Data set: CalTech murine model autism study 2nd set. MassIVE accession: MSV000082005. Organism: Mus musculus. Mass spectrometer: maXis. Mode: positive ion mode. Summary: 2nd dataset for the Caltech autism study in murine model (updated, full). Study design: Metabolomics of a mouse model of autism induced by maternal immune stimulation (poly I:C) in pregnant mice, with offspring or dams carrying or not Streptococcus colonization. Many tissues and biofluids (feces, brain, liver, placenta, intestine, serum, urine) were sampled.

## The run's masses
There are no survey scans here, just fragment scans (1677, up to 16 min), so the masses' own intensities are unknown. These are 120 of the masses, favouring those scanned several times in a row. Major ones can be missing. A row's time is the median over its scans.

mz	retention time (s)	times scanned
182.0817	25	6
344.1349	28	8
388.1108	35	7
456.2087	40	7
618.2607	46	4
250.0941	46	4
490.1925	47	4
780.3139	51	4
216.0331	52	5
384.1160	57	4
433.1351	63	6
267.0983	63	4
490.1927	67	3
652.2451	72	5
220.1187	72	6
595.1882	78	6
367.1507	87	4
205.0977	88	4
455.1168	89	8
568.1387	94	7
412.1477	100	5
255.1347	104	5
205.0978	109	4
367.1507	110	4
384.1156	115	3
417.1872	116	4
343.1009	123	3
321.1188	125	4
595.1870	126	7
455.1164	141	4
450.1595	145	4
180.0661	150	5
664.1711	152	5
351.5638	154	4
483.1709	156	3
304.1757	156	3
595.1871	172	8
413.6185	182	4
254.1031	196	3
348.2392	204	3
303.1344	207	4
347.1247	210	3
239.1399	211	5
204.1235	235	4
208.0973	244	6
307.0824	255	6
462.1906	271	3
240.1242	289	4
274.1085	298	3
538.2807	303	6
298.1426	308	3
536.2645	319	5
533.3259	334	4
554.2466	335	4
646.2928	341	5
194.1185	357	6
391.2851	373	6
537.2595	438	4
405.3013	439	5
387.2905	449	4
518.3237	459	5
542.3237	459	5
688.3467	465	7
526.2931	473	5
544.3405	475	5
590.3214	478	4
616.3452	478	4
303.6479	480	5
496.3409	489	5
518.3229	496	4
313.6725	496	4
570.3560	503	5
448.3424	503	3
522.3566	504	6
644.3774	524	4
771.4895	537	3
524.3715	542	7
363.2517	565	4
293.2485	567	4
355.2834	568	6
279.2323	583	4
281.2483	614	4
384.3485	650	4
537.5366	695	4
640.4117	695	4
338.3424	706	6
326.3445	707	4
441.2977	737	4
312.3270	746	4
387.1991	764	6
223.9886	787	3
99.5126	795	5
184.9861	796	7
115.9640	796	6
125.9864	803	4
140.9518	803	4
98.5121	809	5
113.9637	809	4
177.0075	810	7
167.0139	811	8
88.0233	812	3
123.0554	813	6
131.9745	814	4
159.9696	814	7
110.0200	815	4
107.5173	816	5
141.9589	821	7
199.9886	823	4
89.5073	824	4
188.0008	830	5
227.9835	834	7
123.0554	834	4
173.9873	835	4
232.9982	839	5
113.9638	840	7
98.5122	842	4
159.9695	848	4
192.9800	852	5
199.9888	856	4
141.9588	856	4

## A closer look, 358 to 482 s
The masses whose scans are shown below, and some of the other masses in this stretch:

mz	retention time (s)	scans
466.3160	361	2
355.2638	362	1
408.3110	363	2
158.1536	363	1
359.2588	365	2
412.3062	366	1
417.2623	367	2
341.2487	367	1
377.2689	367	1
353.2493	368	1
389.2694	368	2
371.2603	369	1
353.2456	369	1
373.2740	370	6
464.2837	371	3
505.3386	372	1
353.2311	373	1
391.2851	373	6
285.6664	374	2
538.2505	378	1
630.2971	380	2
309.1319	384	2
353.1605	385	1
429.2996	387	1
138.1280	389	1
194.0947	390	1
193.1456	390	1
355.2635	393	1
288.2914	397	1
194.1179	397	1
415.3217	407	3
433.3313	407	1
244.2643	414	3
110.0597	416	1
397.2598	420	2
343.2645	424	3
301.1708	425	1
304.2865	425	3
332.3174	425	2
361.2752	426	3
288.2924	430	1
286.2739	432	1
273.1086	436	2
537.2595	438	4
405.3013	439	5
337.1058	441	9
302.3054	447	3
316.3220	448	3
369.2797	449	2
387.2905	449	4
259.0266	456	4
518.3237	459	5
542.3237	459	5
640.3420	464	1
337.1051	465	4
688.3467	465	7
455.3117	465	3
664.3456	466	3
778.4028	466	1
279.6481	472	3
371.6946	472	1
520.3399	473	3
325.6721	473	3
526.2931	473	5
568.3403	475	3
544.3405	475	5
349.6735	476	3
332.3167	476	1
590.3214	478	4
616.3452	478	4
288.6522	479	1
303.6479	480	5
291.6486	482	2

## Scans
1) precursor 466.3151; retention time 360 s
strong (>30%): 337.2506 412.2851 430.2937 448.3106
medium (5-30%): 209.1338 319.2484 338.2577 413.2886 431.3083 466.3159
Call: Losses from the precursor: 2 H2O to 430.2937, 3 H2O to 412.2851. Ion formula C26H44NO6+; adduct and structure open. Estimated probability 0.96. Class: Steroids and steroid derivatives. A better scan would help confirm this.

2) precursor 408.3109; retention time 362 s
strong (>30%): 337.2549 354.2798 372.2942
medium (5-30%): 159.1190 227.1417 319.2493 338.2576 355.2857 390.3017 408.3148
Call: Losses from the precursor: H2O to 390.3017, 3 H2O to 354.2798. Ion C24H42NO4+, likely [M+H]+ of C24H41NO4; structure open. A better scan would help confirm this. Estimated probability 0.77.
Ranked candidates for C24H41NO4 [M+H]+:
CC(CCC(N)=O)C1CCC2C3C(O)CC4CC(O)CCC4(C)C3CC(O)C12C: 0.21
CC(CCC(N)=O)C1CCC2C3C(O)C(O)C4CC(O)CCC4(C)C3CCC12C (in silico): 0.03
none of these: 0.76

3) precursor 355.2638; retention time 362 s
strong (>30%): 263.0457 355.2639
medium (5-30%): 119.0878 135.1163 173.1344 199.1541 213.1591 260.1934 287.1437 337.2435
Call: Best ion formula, uncertain: C24H35O2+. May be an in-source fragment. Some main peaks are unassigned, so the spectrum may be mixed.

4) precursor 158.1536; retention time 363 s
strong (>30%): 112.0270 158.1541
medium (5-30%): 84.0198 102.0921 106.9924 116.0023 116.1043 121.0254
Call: Best ion formula, uncertain: C9H20NO+. A better scan would help confirm this.

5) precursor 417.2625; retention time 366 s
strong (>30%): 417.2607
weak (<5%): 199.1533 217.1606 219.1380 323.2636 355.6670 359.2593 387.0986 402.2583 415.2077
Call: Best ion formula, uncertain: C23H38NaO5+. This ion alone may not settle the call.

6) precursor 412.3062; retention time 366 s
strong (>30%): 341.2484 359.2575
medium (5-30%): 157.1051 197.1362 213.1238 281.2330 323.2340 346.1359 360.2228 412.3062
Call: Ion formula C23H42NO5+; adduct and structure open. Estimated probability 0.99. Class: Steroids and steroid derivatives.
Ranked candidates for C23H38O5 [M+NH4]+:
Norcholic acid, CC(CC(=O)O)C1CCC2C3C(O)CC4CC(O)CCC4(C)C3CC(O)C12C: 0.32
CC(CCC(=O)O)C1CCC2C1C(O)CC1C2C(O)CC2CC(O)CCC21C: 0.05
CC12CCC(O)CC1CC(O)C1C2CC(O)C2(C)C(CCCC(=O)O)CCC12: 0.04
none of these: 0.59

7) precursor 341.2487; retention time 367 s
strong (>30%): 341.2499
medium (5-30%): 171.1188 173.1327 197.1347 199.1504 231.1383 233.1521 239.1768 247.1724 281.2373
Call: Ion formula C23H33O2+; adduct and structure open. A better scan would help confirm this.

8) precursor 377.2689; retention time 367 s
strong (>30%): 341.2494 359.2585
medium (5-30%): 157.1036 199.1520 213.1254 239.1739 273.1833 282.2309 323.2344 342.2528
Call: Ion formula C23H37O4+; adduct and structure open. Estimated probability 1.00. Class: Steroids and steroid derivatives.

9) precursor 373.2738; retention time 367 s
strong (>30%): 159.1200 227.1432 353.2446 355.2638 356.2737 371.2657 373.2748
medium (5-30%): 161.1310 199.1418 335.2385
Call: Losses from the precursor: H2O to 355.2638. Ion formula C24H37O3+; adduct and structure open. May be an in-source fragment.

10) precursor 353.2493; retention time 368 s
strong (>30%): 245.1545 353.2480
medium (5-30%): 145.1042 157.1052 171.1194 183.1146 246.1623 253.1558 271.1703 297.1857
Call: Losses from the precursor: C4H8 to 297.1857. Ion formula C24H33O2+; adduct and structure open. A better scan would help confirm this.

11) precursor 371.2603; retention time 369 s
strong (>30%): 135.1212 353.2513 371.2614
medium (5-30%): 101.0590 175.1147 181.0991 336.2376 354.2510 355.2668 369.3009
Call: Losses from the precursor: H2O to 353.2513. Ion formula C24H35O3+; adduct and structure open. A better scan would help confirm this. Some main peaks are unassigned, so the spectrum may be mixed.

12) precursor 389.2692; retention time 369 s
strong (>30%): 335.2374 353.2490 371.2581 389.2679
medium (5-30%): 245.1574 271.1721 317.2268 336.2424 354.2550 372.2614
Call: Losses from the precursor: H2O to 371.2581, 2 H2O to 353.2490, 3 H2O to 335.2374. Ion formula C24H37O4+; adduct and structure open. Estimated probability 0.98. Class: Steroids and steroid derivatives. A better scan would help confirm this.
Ranked candidates:
3,12-Diketocholanic acid, CC(CCC(=O)O)C1CCC2C3CCC4CC(=O)CCC4(C)C3CC(=O)C12C as [M+H]+: 0.16
7-Ketodeoxycholic acid, CC(CCC(=O)O)C1CCC2C3C(=O)CC4CC(O)CCC4(C)C3CC(O)C12C as [M+H-H2O]+: 0.07
7alpha-hydroxy-3-oxochol-4-en-24-oate, CC(CCC(=O)O)C1CCC2C3C(O)CC4=CC(=O)CCC4(C)C3CCC12C as [M+H]+: 0.04
none of these: 0.73

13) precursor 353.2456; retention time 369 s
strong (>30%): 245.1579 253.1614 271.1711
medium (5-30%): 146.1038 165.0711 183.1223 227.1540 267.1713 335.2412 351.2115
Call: No formula scored well. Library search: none.

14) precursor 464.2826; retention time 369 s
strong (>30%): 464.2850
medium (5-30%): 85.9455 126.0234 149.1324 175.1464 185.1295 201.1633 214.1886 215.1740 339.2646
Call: Ion formula C26H42NO4S+; adduct and structure open. A better scan would help confirm this.

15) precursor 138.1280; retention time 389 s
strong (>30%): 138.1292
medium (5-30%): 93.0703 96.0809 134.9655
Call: Ion C9H16N+, likely [M+H]+ of C9H15N; structure open. Estimated probability 0.98.
Ranked candidates for C9H15N [M+H]+:
Triallylamine, C=CCN(CC=C)CC=C: 0.41
2-ethenyl-2-prop-2-enylpyrrolidine, C=CCC1(C=C)CCCN1: 0.04
none of these: 0.55

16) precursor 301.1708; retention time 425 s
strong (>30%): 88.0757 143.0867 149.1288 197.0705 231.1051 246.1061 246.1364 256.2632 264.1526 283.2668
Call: Fragments with one fitting formula: 143.0867 C11H11+, 88.0757 C4H10NO+. No formula scored well. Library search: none.

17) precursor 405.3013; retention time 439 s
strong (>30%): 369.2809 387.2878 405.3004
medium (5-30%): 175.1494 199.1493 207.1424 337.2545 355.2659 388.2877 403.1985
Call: Losses from the precursor: 2 H2O to 369.2809. Ion formula C25H41O4+; adduct and structure open.

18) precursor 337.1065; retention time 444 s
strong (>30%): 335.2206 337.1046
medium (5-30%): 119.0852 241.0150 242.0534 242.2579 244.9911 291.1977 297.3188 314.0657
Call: Fragments with one fitting formula: 119.0852 C9H11+. No formula scored well. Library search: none.

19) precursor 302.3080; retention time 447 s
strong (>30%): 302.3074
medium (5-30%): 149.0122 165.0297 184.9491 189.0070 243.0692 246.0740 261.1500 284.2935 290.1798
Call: Best ion formula, uncertain: C18H40NO2+. A better scan would help confirm this.

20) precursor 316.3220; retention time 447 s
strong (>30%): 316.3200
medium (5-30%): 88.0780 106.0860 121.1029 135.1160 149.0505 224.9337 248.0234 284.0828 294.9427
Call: Best ion formula, uncertain: C19H42NO2+. A better scan would help confirm this.

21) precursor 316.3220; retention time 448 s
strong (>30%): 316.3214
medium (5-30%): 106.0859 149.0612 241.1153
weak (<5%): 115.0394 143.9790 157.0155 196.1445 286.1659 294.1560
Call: Best ion formula, uncertain: C19H42NO2+.

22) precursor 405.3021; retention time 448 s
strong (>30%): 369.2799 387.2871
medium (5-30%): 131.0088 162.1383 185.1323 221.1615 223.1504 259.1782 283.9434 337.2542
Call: Losses from the precursor: 2 H2O to 369.2799. Ion C25H41O4+, likely [M+H]+ of C25H40O4; structure open. Estimated probability 0.79. Class: Steroids and steroid derivatives.

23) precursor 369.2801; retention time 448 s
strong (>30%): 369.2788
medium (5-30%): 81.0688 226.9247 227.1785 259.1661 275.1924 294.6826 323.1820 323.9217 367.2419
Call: Best ion formula, uncertain: C25H37O2+.

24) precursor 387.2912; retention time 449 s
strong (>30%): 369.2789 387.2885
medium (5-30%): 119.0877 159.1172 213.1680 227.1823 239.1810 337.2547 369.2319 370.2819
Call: Losses from the precursor: H2O to 369.2789. Ion C25H39O3+, likely [M+H]+ of C25H38O3; structure open. A better scan would help confirm this. Estimated probability 0.75.

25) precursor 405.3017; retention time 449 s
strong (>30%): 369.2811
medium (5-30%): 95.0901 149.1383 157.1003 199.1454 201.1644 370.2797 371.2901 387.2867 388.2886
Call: Losses from the precursor: 2 H2O to 369.2811. Best ion formula, uncertain: C25H41O4+. Estimated probability 0.85.

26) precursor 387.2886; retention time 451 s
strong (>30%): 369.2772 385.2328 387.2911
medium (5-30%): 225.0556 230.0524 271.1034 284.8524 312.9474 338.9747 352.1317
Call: Losses from the precursor: H2O to 369.2772. Ion formula C25H39O3+; adduct and structure open. A better scan would help confirm this. Some main peaks are unassigned, so the spectrum may be mixed.

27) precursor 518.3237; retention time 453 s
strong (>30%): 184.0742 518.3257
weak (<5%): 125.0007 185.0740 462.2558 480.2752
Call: A weak lead: LPC 18:3, C26H48NO7P, [M+H]+. A better scan would help confirm this. Estimated probability 0.55.

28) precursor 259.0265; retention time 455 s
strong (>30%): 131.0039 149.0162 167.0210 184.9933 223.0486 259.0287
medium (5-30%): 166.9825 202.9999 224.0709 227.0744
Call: Reads as metal adduct ion. Estimated probability 0.63.

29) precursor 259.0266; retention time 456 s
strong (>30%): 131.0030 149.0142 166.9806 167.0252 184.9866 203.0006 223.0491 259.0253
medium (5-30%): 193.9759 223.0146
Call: Reads as iron adduct ion (FeC9H15O5+). Estimated probability 0.80.

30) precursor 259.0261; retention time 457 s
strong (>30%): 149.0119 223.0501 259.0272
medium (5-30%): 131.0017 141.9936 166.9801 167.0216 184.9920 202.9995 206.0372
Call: Reads as metal adduct ion. Estimated probability 0.63.

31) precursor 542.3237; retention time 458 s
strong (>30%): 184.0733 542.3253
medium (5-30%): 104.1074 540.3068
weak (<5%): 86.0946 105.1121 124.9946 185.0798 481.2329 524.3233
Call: Likely the lipid LPC 20:5 (C28H48NO7P, [M+H]+). Estimated probability 0.79.

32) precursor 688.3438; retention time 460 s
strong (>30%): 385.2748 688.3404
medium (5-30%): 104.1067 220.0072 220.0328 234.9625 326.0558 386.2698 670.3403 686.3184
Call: Fragments with one fitting formula: 104.1067 C5H14NO+. No formula scored well. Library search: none.

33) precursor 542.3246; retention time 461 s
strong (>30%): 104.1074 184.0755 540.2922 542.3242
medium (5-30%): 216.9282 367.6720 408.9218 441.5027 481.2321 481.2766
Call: A weak lead: LPC 20:5, C28H48NO7P, [M+H]+. Some main peaks are unassigned, so the spectrum may be mixed.

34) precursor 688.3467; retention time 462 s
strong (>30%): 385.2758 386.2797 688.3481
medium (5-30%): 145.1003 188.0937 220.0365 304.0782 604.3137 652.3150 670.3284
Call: [M+H]+ of C33H54NO12P; a weak lead is CCC=CCC=CCC=CCC=CCC=CCC=CCCC(=O)OC(CO)COP(=O)(O)OCCNCC1(O)OCC(O)C(O)C1O or something close to it. A better scan would help confirm this. Estimated probability 0.50.
Ranked candidates for C33H54NO12P [M+H]+:
CCC=CCC=CCC=CCC=CCC=CCC=CCCC(=O)OC(CO)COP(=O)(O)OCCNCC1(O)OCC(O)C(O)C1O: 0.27
CCC=CCC=CCC=CCC=CCC=CCC=CCCC(=O)OCC(O)COP(=O)(O)OCCNCC1(O)OCC(O)C(O)C1O: 0.24
none of these: 0.49

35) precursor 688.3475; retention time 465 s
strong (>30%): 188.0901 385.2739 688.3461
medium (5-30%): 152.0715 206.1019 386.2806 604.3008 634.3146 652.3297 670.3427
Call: Losses from the precursor: 3 H2O to 634.3146. Best ion formula, uncertain: C33H55NO12P+. Estimated probability 0.60.
Ranked candidates for C33H54NO12P [M+H]+:
CCC=CCC=CCC=CCC=CCC=CCC=CCCC(=O)OC(CO)COP(=O)(O)OCCNCC1(O)OCC(O)C(O)C1O: 0.18
CCC=CCC=CCC=CCC=CCC=CCC=CCCC(=O)OCC(O)COP(=O)(O)OCCNCC1(O)OCC(O)C(O)C1O: 0.18
none of these: 0.64

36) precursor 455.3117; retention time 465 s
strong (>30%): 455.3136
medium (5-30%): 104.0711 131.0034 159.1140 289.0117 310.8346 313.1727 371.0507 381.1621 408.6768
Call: Best ion formula, uncertain: C27H44NaO4+. This ion alone may not settle the call.

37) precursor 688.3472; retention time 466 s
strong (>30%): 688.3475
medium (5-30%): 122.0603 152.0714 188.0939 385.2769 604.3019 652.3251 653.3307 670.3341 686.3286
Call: Losses from the precursor: H2O to 670.3341, 2 H2O to 652.3251. [M+H]+ of C33H54NO12P; a weak lead is CCC=CCC=CCC=CCC=CCC=CCC=CCCC(=O)OC(CO)COP(=O)(O)OCCNCC1(O)OCC(O)C(O)C1O or something close to it. A better scan would help confirm this. Estimated probability 0.50.
Ranked candidates for C33H54NO12P [M+H]+:
CCC=CCC=CCC=CCC=CCC=CCC=CCCC(=O)OC(CO)COP(=O)(O)OCCNCC1(O)OCC(O)C(O)C1O: 0.27
CCC=CCC=CCC=CCC=CCC=CCC=CCCC(=O)OCC(O)COP(=O)(O)OCCNCC1(O)OCC(O)C(O)C1O: 0.24
none of these: 0.49

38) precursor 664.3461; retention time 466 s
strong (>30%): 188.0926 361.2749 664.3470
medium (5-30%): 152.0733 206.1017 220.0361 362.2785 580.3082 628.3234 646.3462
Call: Losses from the precursor: 2 H2O to 628.3234. Ion C31H55NO12P+, likely [M+H]+ of C31H54NO12P; structure open. Estimated probability 0.77.
Ranked candidates for C31H54NO12P [M+H]+:
CCCCCC=CCC=CCC=CCC=CCCCC(=O)OC(CO)COP(=O)(O)OCCNCC1(O)OCC(O)C(O)C1O (in silico): 0.13
CCCCCC=CCC=CCC=CCC=CCCCC(=O)OCC(O)COP(=O)(O)OCCNCC1(O)OCC(O)C(O)C1O (in silico): 0.06
none of these: 0.81

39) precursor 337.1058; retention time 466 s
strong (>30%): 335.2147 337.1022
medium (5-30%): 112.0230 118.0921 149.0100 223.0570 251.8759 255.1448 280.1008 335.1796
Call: No formula scored well. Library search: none.

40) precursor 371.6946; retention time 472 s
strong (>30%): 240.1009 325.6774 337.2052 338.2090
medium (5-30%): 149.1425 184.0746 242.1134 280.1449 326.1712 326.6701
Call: No formula scored well. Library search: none.

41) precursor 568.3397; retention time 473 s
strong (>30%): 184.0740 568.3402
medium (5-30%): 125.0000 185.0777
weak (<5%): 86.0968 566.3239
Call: Ion formula C30H51NO7P+; adduct and structure open. Estimated probability 0.99. Class: Glycerophospholipids.

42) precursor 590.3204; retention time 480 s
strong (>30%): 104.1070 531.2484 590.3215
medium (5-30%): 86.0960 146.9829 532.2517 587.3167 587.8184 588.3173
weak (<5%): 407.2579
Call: Losses from the precursor: C3H9N to 531.2484. Likely the lipid LPC 22:6 (C30H50NO7P, [M+Na]+). Estimated probability 0.88.

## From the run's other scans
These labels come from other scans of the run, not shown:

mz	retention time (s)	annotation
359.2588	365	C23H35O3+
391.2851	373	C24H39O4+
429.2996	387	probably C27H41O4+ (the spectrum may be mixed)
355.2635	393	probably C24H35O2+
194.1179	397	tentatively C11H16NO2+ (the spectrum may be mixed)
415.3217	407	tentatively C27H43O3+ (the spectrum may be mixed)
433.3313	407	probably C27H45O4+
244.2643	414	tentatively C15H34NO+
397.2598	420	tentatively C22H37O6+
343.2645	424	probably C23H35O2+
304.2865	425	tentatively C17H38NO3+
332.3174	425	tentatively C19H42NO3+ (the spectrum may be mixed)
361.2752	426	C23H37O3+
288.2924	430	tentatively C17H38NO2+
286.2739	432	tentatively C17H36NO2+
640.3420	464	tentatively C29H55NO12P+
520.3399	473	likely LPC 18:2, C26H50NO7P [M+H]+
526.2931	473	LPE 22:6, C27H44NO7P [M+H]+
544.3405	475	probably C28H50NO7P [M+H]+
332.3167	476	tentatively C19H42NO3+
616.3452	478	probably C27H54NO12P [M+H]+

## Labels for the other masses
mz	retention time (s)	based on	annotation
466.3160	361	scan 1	probably C26H44NO6+
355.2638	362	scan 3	tentatively C24H35O2+ (the spectrum may be mixed)
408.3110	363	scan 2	probably C24H41NO4 [M+H]+
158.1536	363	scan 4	tentatively C9H20NO+
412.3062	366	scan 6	C23H42NO5+
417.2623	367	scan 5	tentatively C23H38NaO5+
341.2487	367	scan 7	probably C23H33O2+
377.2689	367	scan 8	C23H37O4+
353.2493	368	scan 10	probably C24H33O2+
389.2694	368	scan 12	probably C24H37O4+
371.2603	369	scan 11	probably C24H35O3+ (the spectrum may be mixed)
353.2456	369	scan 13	not assigned
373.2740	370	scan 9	probably C24H37O3+
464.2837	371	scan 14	probably C26H42NO4S+
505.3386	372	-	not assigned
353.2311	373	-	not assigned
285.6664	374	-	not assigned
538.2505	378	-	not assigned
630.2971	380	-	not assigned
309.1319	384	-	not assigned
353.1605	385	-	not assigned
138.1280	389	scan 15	probably C9H15N [M+H]+
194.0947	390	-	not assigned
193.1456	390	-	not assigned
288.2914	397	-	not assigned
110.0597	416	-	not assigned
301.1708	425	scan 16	not assigned
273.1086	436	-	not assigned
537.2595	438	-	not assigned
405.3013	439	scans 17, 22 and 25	probably C25H40O4 [M+H]+
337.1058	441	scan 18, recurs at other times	not assigned (perhaps background, or a peak's tail)
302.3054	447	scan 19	tentatively C18H40NO2+
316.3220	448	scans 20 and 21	tentatively C19H42NO2+
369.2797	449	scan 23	tentatively C25H37O2+
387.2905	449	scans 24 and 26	probably C25H38O3 [M+H]+
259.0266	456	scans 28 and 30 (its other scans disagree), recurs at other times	probably a metal adduct ion (perhaps background, or a peak's tail)
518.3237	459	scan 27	tentatively LPC 18:3, C26H48NO7P [M+H]+
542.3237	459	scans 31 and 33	likely LPC 20:5, C28H48NO7P [M+H]+
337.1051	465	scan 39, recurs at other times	not assigned (perhaps background, or a peak's tail)
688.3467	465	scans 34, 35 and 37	tentatively CCC=CCC=CCC=CCC=CCC=CCC=CCCC(=O)OC(CO)COP(=O)(O)OCCNCC1(O)OCC(O)C(O)C1O or an isomer, C33H54NO12P [M+H]+
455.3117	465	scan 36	tentatively C27H44NaO4+
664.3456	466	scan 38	probably C31H54NO12P [M+H]+
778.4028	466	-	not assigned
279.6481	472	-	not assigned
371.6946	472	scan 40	not assigned
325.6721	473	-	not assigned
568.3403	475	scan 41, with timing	probably [M+H]+ of the molecule that gives 590.3214 (likely LPC 22:6)
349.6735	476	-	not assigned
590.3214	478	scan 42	likely LPC 22:6, C30H50NO7P [M+Na]+
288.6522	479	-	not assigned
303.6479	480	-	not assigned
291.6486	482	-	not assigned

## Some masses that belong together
- At 478 s, 2 masses probably come from one molecule, likely LPC 22:6 (C30H50NO7P): 590.3214 [M+Na]+ and 568.3403 [M+H]+.